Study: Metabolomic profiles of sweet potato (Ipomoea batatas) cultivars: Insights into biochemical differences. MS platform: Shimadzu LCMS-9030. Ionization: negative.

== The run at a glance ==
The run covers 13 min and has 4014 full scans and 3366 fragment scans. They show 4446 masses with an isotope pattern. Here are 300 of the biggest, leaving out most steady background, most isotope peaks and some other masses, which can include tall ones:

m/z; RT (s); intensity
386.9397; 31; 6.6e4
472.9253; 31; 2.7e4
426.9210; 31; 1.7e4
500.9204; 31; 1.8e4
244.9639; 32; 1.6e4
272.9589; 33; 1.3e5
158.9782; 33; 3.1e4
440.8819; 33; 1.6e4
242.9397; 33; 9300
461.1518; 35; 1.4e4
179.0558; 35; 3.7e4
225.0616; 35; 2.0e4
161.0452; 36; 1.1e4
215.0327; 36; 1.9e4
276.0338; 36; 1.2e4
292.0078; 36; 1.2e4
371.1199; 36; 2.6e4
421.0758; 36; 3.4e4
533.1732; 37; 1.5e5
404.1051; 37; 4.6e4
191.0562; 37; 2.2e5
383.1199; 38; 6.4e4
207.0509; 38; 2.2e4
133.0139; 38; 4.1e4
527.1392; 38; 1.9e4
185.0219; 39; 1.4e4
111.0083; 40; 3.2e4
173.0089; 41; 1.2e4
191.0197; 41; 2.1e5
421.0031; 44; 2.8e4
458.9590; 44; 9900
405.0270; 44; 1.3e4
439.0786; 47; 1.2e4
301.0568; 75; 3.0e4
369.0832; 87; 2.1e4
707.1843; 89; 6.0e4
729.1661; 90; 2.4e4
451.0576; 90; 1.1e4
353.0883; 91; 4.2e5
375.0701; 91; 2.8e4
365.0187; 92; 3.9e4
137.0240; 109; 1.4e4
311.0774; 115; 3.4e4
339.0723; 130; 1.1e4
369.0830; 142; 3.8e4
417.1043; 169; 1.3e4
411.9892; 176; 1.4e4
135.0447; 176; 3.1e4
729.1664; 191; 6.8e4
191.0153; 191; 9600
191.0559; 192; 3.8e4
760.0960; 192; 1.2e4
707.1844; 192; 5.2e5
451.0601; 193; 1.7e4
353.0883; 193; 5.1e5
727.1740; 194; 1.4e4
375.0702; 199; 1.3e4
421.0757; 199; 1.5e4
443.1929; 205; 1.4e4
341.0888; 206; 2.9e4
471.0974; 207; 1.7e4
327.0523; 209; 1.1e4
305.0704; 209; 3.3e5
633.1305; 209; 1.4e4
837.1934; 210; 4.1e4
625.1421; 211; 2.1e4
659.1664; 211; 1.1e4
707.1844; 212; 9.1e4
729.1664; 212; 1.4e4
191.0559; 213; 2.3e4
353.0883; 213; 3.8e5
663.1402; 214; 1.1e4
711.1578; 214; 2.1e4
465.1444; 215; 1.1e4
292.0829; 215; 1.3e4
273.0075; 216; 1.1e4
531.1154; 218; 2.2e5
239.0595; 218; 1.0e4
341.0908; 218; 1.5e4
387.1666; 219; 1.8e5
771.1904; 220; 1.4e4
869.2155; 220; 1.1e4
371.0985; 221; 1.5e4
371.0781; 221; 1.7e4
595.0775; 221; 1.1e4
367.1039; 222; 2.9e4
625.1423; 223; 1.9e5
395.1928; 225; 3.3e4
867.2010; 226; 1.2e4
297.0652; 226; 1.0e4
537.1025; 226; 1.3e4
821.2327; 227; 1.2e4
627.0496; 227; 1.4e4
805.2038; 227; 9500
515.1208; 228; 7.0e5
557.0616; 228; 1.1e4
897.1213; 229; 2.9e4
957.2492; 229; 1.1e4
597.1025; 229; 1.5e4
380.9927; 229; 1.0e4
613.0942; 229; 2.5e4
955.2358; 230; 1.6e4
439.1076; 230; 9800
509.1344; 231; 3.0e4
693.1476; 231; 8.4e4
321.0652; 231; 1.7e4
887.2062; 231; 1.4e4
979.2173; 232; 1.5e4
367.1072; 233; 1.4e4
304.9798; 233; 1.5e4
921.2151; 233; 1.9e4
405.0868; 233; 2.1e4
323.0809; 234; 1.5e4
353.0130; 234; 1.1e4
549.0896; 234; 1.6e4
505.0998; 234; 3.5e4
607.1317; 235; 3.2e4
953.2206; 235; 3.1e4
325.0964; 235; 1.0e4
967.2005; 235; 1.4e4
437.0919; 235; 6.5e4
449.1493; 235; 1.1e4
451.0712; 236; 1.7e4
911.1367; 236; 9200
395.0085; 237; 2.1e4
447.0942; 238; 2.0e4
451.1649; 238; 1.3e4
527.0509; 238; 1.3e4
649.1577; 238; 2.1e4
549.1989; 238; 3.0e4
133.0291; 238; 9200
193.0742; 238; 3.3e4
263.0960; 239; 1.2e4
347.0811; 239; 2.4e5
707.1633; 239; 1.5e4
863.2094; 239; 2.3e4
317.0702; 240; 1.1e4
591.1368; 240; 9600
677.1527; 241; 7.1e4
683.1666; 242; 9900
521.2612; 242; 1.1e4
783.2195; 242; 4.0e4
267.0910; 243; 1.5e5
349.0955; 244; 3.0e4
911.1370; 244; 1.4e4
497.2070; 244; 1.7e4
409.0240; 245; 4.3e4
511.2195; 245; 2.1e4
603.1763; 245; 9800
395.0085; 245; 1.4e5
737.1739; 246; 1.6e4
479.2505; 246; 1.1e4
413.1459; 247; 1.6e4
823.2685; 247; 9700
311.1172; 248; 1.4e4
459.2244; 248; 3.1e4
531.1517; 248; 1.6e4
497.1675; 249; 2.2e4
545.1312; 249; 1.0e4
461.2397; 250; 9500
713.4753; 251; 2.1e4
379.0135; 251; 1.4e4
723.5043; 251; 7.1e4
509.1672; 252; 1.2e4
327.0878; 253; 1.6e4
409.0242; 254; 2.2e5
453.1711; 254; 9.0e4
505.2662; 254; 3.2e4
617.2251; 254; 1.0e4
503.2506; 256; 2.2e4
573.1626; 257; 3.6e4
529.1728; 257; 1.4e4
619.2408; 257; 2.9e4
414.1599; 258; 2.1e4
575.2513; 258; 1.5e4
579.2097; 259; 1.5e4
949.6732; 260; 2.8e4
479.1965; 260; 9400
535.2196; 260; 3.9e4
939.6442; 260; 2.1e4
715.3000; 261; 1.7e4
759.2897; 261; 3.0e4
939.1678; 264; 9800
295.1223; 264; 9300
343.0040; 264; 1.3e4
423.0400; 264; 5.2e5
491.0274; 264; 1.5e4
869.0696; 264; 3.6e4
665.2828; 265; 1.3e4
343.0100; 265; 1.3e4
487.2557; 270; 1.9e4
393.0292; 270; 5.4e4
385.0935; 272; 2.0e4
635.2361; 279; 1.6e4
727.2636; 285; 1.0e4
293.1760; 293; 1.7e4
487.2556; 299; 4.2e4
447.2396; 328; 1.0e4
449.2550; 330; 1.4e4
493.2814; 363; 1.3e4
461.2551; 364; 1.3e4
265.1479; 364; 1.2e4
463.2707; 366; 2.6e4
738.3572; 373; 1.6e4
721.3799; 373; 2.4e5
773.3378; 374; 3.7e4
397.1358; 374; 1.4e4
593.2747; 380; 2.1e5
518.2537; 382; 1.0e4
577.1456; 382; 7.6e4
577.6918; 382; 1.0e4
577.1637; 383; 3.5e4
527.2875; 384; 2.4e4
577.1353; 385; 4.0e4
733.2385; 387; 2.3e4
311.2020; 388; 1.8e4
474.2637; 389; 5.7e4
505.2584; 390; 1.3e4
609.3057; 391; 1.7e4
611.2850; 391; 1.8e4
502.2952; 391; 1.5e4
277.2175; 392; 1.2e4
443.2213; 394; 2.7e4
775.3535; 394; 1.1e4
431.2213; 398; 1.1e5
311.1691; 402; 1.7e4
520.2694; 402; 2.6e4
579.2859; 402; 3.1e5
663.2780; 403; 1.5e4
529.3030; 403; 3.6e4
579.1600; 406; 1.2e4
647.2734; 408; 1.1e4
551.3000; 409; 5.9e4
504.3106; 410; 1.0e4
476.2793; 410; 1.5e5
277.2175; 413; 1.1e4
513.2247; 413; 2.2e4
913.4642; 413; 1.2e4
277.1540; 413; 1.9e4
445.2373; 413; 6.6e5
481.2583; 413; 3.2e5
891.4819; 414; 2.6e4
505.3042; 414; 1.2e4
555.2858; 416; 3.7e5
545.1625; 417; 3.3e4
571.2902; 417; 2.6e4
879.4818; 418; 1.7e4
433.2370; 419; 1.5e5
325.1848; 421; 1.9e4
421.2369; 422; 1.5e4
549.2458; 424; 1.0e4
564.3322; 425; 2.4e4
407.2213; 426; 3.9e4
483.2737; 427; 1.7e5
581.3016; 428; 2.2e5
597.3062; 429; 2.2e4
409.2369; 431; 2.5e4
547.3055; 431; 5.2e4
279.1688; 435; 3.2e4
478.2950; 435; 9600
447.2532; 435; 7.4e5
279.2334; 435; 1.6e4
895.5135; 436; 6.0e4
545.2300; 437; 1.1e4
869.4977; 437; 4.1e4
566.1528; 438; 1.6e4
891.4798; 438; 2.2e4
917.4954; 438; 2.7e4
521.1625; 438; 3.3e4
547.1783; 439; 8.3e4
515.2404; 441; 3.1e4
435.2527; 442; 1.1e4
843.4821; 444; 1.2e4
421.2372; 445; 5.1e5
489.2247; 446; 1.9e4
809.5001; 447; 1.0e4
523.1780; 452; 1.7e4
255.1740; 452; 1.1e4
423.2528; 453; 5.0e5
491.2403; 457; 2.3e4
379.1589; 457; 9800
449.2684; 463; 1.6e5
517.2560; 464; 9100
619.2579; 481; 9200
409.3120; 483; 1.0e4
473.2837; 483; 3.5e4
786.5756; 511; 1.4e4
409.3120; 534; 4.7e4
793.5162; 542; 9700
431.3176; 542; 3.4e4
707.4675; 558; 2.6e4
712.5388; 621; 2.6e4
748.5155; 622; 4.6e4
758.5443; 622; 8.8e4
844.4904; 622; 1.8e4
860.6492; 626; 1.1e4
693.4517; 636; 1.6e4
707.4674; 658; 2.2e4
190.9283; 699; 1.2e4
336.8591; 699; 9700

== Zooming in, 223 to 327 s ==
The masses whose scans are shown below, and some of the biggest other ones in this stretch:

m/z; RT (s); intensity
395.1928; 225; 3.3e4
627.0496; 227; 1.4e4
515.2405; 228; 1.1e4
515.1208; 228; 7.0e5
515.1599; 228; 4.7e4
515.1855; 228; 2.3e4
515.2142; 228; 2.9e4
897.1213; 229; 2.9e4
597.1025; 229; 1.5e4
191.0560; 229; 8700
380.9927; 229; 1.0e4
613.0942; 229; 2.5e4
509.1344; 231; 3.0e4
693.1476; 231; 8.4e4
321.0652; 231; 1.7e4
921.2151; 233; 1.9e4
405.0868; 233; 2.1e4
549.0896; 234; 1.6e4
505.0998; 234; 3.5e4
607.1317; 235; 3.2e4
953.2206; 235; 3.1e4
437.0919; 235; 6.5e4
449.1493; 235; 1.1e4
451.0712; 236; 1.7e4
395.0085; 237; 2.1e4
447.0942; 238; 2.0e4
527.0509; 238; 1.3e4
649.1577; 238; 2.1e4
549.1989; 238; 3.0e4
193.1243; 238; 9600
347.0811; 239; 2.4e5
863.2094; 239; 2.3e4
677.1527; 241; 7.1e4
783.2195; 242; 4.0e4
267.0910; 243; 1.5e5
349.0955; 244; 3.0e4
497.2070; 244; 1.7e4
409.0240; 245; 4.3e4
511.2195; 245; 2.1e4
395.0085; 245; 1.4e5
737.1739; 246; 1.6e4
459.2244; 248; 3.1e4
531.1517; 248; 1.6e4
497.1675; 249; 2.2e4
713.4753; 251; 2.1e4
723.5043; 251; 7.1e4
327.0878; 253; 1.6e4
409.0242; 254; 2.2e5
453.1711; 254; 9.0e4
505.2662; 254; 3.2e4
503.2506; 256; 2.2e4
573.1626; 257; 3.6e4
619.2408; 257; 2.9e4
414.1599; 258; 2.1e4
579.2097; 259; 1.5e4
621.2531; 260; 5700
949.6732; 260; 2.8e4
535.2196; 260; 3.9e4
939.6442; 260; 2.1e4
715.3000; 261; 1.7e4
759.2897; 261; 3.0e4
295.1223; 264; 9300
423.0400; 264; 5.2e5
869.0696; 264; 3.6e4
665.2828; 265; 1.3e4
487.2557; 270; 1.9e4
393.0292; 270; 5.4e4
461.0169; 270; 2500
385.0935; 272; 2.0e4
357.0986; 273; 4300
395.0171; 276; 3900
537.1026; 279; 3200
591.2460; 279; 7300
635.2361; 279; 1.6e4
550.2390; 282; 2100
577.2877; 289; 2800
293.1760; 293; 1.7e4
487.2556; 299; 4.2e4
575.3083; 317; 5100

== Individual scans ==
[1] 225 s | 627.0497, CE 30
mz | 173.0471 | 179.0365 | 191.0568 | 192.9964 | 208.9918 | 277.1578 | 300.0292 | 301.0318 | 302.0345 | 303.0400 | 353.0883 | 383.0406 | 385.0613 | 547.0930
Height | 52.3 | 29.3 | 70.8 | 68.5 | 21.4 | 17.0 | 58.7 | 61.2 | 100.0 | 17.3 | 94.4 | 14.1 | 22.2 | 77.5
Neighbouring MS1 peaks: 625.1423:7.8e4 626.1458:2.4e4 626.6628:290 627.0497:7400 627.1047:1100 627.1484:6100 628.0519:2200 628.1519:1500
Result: Ion C25H23O15S2-, likely [M-H]- of C25H24O15S2; structure open. This scan alone may not settle the call. The spectrum may be mixed.
Annotated peaks:
m/z 173.0471 C8H13S2-
m/z 192.9964 C9H5O3S-
m/z 208.9918 C9H5O4S-
m/z 547.0930 C25H23O12S-

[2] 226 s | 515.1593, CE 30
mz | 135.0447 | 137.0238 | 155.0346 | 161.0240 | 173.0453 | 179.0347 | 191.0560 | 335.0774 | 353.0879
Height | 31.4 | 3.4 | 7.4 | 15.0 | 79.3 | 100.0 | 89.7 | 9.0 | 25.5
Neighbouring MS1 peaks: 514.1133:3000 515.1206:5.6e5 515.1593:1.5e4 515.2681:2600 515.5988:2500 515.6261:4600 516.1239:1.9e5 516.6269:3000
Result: Ion C26H27O11-, likely [M-H]- of C26H28O11; structure open. The spectrum may be mixed.
Annotated peaks:
m/z 135.0447 C8H7O2-
m/z 155.0346 C7H7O4-
m/z 161.0240 C9H5O3-
m/z 173.0453 C7H9O5-
m/z 179.0347 C9H7O4-
m/z 191.0560 C7H11O6-
m/z 335.0774 C16H15O8-
m/z 353.0879 C16H17O9-

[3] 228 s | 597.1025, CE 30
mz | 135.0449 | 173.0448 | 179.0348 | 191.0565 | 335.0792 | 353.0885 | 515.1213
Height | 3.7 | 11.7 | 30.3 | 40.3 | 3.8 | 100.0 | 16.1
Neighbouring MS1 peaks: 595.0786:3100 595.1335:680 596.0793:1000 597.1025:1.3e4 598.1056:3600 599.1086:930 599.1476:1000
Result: Best ion formula, uncertain: C26H26ClO14-. This ion alone may not settle the call.
Annotated peaks:
m/z 173.0448 C7H9O5-
m/z 179.0348 C9H7O4-
m/z 191.0565 C7H11O6-
m/z 353.0885 C16H17O9-
m/z 515.1213 C25H23O12-

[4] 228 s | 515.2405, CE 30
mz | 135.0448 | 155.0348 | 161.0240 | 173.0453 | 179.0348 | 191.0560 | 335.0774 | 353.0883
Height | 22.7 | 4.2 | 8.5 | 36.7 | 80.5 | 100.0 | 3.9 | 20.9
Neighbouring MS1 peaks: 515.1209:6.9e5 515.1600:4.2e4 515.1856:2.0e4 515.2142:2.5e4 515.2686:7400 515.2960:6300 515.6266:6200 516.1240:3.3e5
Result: Tentative formulas, best first: C27H35N2O8-, score 0.66; C25H40O9P-, score 0.12. If right, neutral C27H36N2O8, [M-H]-. Under C27H35N2O8-: fragments: 191.0560 C7H11O6-, 179.0348 C9H7O4-, 173.0453 C7H9O5-, 161.0240 C9H5O3-, 155.0348 C7H7O4-, 135.0448 C8H7O2-. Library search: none. The spectrum may be mixed.

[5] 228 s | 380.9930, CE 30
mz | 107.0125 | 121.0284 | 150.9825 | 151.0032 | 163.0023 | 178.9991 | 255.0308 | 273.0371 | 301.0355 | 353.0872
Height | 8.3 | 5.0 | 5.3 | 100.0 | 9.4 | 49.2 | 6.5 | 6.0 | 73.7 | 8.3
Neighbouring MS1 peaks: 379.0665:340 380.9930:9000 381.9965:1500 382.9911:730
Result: [M-H]- of C15H10O10S; a weak lead is quercetin 3'-sulfate, O=c1c(O)c(-c2ccc(O)c(OS(=O)(=O)O)c2)oc2cc(O)cc(O)c12 or something close to it. Class: Flavonoids.
Annotated peaks:
m/z 121.0284 C7H5O2-
m/z 301.0355 C15H9O7-

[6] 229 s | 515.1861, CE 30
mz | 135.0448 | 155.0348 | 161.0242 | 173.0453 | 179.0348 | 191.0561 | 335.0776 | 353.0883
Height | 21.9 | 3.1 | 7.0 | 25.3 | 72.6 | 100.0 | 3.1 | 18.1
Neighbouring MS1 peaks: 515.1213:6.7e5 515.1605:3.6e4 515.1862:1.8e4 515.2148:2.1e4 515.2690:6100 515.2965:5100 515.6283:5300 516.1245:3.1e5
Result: Tentative formulas, best first: C26H31N2O7S-, score 0.20. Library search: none. The spectrum may be mixed.

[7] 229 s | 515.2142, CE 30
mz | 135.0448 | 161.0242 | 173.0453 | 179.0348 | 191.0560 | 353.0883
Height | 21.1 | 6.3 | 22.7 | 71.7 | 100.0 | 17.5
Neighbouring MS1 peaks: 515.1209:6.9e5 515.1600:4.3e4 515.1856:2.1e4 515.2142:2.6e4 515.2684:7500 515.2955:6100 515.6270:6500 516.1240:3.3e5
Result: Tentative formulas, best first: C24H35O12-, score 0.92. If right, neutral C24H36O12, [M-H]-. Under C24H35O12-: fragment formulas: 353.0883 C16H17O9-, 191.0560 C7H11O6-, 179.0348 C9H7O4-, 173.0453 C7H9O5-, 161.0242 C9H5O3-, 135.0448 C8H7O2-. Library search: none. The spectrum may be mixed.

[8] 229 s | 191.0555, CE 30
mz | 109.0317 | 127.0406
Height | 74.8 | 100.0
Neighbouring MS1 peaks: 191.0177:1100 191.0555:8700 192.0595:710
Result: Comes out with scan 3, which has this ion among its fragments, so it may be a piece formed before the scan. Without that clue: Best ion formula, uncertain: C7H11O6-. May be an in-source fragment.
Annotated peaks:
m/z 127.0406 C6H7O3-

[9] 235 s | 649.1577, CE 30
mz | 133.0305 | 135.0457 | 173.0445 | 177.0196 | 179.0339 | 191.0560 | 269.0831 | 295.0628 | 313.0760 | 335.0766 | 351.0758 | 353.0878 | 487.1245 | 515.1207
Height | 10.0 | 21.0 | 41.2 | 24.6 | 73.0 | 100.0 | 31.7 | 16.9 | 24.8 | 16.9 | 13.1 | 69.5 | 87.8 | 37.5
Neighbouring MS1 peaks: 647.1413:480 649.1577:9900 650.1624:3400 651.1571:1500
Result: [M-H]- of C33H30O14; a weak lead is O=C(C=Cc1ccc(O)c(O)c1)OC1CC(O)(C(=O)O)CC(OC(=O)C=Cc2ccc(O)c(O)c2)C1OC(=O)Cc1ccc(O)cc1 or something close to it. Class: Organooxygen compounds.
Annotated peaks:
m/z 135.0457 C8H7O2-
m/z 173.0445 C7H9O5-
m/z 177.0196 C9H5O4-
m/z 179.0339 C9H7O4-
m/z 191.0560 C7H11O6-
m/z 313.0760 C10H17O11-
m/z 335.0766 C16H15O8-
m/z 353.0878 C16H17O9-
m/z 487.1245 C24H23O11-
m/z 515.1207 C25H23O12-

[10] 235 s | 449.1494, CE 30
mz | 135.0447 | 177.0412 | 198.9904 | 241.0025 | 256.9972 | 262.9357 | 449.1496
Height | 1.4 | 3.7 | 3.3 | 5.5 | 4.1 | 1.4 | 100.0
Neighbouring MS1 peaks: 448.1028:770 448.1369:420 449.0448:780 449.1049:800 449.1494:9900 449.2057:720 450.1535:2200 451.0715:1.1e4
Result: Best ion formula, uncertain: C19H29O10S-. This ion alone may not settle the call.
Annotated peaks:
m/z 135.0447 C8H7O2-
m/z 177.0412 C6H9O6-
m/z 241.0025 C6H9O8S-
m/z 256.9972 C6H9O9S-
m/z 449.1496 precursor

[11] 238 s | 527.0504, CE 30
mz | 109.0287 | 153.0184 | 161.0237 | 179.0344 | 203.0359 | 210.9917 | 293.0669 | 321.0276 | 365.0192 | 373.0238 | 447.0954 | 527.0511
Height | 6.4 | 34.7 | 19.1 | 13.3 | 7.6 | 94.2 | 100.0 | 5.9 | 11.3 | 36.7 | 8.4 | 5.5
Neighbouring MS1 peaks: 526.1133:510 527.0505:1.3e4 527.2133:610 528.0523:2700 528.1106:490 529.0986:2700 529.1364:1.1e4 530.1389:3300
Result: Tentative formulas, best first: C21H19O14S-, score 0.71. If right, neutral C21H20O14S, [M-H]-. Under C21H19O14S-: assigned ions: 373.0238 C14H13O10S-, 365.0192 C12H13O11S-, 321.0276 C11H13O9S-, 293.0669 C14H13O7-, 210.9917 C5H7O7S-, 179.0344 C9H7O4-, 161.0237 C9H5O3-, 153.0184 C7H5O4-, 109.0287 C6H5O2-. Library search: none.

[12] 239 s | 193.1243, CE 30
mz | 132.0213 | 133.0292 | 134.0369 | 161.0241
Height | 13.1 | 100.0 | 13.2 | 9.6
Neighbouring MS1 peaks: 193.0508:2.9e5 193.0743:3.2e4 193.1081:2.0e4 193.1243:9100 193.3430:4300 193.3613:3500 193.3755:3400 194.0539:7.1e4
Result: Best ion formula, uncertain: C12H17O2-. Some main peaks are unassigned, so the spectrum may be mixed. The spectrum may be mixed.

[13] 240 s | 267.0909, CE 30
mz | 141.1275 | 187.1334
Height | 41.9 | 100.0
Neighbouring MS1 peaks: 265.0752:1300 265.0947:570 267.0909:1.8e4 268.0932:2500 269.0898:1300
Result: Ion C10H19O6S-, likely [M-H]- of C10H20O6S; structure open.
Annotated peaks:
m/z 141.1275 C9H17O-
m/z 187.1334 C10H19O3-

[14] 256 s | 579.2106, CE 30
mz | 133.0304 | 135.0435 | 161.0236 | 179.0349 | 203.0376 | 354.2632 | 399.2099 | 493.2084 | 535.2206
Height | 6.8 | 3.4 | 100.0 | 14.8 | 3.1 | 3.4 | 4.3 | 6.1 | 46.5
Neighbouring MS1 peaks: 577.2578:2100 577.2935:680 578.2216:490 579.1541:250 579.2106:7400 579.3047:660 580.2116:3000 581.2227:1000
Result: Ion formula C28H35O13-; adduct and structure open. This scan alone may not settle the call.
Annotated peaks:
m/z 161.0236 C9H5O3-
m/z 179.0349 C9H7O4-
m/z 493.2084 C25H33O10-

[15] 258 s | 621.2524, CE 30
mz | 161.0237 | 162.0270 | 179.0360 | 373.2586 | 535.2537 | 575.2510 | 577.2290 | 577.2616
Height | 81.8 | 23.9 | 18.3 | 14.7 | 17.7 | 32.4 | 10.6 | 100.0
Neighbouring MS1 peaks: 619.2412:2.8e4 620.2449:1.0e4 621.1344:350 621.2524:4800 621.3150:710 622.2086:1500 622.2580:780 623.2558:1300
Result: Ion formula C31H41O13-; adduct and structure open.

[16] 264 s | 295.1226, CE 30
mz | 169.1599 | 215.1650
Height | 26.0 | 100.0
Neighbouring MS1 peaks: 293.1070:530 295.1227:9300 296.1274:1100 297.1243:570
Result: Best ion formula, uncertain: C12H23O6S-. This scan alone may not settle the call.
Annotated peaks:
m/z 169.1599 C11H21O-
m/z 215.1650 C12H23O3-

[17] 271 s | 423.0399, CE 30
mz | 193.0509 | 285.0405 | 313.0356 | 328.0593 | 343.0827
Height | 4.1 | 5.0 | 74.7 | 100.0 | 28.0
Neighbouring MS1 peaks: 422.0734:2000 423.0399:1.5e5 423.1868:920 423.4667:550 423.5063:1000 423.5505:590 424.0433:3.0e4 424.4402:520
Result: Ion formula C18H15O10S-; adduct and structure open.
Annotated peaks:
m/z 193.0509 C10H9O4-
m/z 285.0405 C15H9O6-
m/z 313.0356 C16H9O7-
m/z 328.0593 C17H12O7-•
m/z 343.0827 C18H15O7-

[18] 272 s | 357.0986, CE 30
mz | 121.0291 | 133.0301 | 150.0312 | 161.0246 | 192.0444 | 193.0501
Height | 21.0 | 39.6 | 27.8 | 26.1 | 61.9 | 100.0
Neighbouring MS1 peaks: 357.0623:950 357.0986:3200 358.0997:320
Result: Ion C19H17O7-, likely [M-H]- of C19H18O7; structure open.
Annotated peaks:
m/z 121.0291 C7H5O2-
m/z 133.0301 C8H5O2-
m/z 150.0312 C8H6O3-•
m/z 161.0246 C9H5O3-
m/z 193.0501 C10H9O4-

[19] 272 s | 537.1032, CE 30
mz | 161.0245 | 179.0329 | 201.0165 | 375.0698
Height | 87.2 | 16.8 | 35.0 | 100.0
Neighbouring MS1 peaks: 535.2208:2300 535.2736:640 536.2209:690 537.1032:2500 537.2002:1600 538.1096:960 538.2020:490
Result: Ion formula C25H22NaO12-; adduct and structure open. Class: Organooxygen compounds. This ion alone may not settle the call.
Annotated peaks:
m/z 161.0245 C9H5O3-
m/z 179.0329 C7H8NaO4-
m/z 201.0165 C9H6NaO4-

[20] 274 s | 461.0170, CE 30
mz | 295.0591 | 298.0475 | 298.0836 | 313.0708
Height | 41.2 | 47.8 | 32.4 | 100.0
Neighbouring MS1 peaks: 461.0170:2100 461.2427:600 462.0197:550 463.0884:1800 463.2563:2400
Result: Ion formula C18H14NaO11S-; adduct and structure open. This ion alone may not settle the call.
Annotated peaks:
m/z 295.0591 C15H12NaO5-
m/z 298.0475 C16H10O6-•
m/z 298.0836 C17H14O5-•
m/z 313.0708 C17H13O6-

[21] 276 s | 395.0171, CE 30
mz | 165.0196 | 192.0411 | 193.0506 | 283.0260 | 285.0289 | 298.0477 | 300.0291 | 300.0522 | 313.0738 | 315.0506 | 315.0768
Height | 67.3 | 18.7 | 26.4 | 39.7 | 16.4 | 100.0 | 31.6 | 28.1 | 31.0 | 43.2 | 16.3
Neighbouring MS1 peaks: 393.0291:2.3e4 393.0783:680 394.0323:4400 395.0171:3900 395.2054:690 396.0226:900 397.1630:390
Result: Precursor loses HPO3 to 315.0506. Tentative formulas, best first: C12H13Cl2N4O7-, score 0.08. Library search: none.

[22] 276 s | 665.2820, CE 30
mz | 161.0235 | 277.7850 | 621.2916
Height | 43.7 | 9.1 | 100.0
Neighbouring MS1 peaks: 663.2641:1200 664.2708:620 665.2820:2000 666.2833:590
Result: Best ion formula, uncertain: C33H45O14-.
Annotated peaks:
m/z 161.0235 C9H5O3-
m/z 621.2916 C32H45O12-

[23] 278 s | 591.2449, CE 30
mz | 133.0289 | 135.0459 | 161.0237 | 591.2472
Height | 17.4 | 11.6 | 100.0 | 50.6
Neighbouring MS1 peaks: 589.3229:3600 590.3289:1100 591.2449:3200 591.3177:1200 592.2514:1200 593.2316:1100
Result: Ion C30H39O12-, likely [M-H]- of C30H40O12; structure open.
Annotated peaks:
m/z 133.0289 C8H5O2-
m/z 135.0459 C8H7O2-
m/z 161.0237 C9H5O3-
m/z 591.2472 precursor

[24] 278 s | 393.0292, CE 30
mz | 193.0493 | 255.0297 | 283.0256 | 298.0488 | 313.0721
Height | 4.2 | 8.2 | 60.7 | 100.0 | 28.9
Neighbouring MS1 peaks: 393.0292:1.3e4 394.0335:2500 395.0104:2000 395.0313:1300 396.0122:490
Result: Ion C17H13O9S-, likely [M-H]- of C17H14O9S; structure open.
Annotated peaks:
m/z 298.0488 C16H10O6-•
m/z 313.0721 C17H13O6-

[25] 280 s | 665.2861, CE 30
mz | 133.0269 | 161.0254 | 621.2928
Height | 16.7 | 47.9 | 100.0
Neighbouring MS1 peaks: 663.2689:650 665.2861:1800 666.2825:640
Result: Ion C33H45O14-, likely [M-H]- of C33H46O14; structure open. This scan alone may not settle the call.
Annotated peaks:
m/z 621.2928 C32H45O12-

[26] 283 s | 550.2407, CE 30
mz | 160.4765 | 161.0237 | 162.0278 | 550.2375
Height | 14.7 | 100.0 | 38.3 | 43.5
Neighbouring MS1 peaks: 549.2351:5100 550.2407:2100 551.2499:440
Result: Best ion formula, uncertain: C28H37O11-. What was isolated is the M+1 isotope of that ion.

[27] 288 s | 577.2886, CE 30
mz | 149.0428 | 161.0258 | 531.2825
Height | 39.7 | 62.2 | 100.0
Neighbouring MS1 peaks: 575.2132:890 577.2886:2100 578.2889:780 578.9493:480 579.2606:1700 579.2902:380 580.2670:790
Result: Best ion formula, uncertain: C27H45O13-. This scan alone may not settle the call.

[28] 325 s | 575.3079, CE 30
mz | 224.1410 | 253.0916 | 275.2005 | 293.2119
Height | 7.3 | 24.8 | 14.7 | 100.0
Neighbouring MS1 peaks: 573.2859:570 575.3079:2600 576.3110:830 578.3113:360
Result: Ion formula C28H47O12-; adduct and structure open. Class: Fatty Acyls.
Annotated peaks:
m/z 253.0916 C9H17O8-
m/z 275.2005 C18H27O2-
m/z 293.2119 C18H29O3-

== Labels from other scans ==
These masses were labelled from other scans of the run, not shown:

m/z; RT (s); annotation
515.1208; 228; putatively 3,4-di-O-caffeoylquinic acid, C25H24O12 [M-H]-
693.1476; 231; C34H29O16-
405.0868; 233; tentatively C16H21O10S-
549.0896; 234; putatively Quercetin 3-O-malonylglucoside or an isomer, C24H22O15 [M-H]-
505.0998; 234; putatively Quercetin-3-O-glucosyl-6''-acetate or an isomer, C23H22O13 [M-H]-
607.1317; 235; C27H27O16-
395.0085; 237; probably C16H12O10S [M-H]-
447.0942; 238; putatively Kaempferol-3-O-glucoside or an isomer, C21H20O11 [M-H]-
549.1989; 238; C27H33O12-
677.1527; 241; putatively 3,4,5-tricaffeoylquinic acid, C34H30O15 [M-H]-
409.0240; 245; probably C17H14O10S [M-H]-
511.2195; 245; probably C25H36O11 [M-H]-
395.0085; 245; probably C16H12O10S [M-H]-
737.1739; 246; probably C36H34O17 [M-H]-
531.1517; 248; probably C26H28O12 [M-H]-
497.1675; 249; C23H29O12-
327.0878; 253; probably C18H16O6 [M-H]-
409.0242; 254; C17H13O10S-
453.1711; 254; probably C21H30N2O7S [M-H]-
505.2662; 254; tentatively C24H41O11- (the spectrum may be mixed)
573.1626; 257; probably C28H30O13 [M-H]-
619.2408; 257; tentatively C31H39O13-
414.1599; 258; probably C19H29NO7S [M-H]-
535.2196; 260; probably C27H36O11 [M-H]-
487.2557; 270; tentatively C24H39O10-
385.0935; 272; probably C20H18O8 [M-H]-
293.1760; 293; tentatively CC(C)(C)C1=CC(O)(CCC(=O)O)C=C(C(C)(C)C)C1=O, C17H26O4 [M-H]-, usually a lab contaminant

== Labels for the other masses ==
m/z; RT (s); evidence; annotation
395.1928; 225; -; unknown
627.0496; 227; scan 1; probably C25H24O15S2 [M-H]- (the spectrum may be mixed)
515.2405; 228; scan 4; unknown
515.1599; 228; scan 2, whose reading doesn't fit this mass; unknown
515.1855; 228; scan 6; unknown
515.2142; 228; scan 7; unknown
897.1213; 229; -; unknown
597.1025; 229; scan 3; tentatively C26H26ClO14-
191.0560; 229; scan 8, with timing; C7H11O6-, probably an in-source fragment of the molecule that gives 597.1025 (tentatively C26H26ClO14-)
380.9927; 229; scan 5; tentatively quercetin 3'-sulfate or an isomer, C15H10O10S [M-H]-
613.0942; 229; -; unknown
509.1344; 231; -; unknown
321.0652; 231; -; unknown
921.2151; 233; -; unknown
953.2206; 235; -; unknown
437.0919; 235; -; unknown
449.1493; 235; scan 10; tentatively C19H29O10S-
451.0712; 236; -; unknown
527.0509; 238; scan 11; unknown
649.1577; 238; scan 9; tentatively O=C(C=Cc1ccc(O)c(O)c1)OC1CC(O)(C(=O)O)CC(OC(=O)C=Cc2ccc(O)c(O)c2)C1OC(=O)Cc1ccc(O)cc1 or an isomer, C33H30O14 [M-H]-
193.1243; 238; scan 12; tentatively C12H17O2- (the spectrum may be mixed)
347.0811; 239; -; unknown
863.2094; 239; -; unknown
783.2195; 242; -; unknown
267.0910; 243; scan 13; probably C10H20O6S [M-H]-
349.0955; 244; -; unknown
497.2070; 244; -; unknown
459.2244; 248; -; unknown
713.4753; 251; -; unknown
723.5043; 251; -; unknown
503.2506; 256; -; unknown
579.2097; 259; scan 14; probably C28H35O13-
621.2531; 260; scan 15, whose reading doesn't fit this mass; unknown
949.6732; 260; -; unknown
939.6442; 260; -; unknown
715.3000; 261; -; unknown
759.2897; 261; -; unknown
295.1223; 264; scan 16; tentatively C12H23O6S-
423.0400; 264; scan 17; C18H15O10S-
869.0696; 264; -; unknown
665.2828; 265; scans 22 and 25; probably C33H46O14 [M-H]-
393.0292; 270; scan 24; probably C17H14O9S [M-H]-
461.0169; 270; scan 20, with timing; probably [M-H+HCOONa]- of the molecule that gives 393.0292 (C17H14O9S)
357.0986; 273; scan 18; probably C19H18O7 [M-H]-
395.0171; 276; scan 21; unknown
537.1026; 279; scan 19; probably C25H22NaO12-
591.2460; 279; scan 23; probably C30H40O12 [M-H]-
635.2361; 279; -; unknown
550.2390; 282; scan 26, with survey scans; probably an isotope peak of 549.2354
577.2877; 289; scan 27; tentatively C27H45O13-
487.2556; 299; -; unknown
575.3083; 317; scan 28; C28H47O12-

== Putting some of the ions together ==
- At 270 s, 2 masses probably come from one molecule, C17H14O9S: 393.0292 [M-H]- and 461.0169 [M-H+HCOONa]-.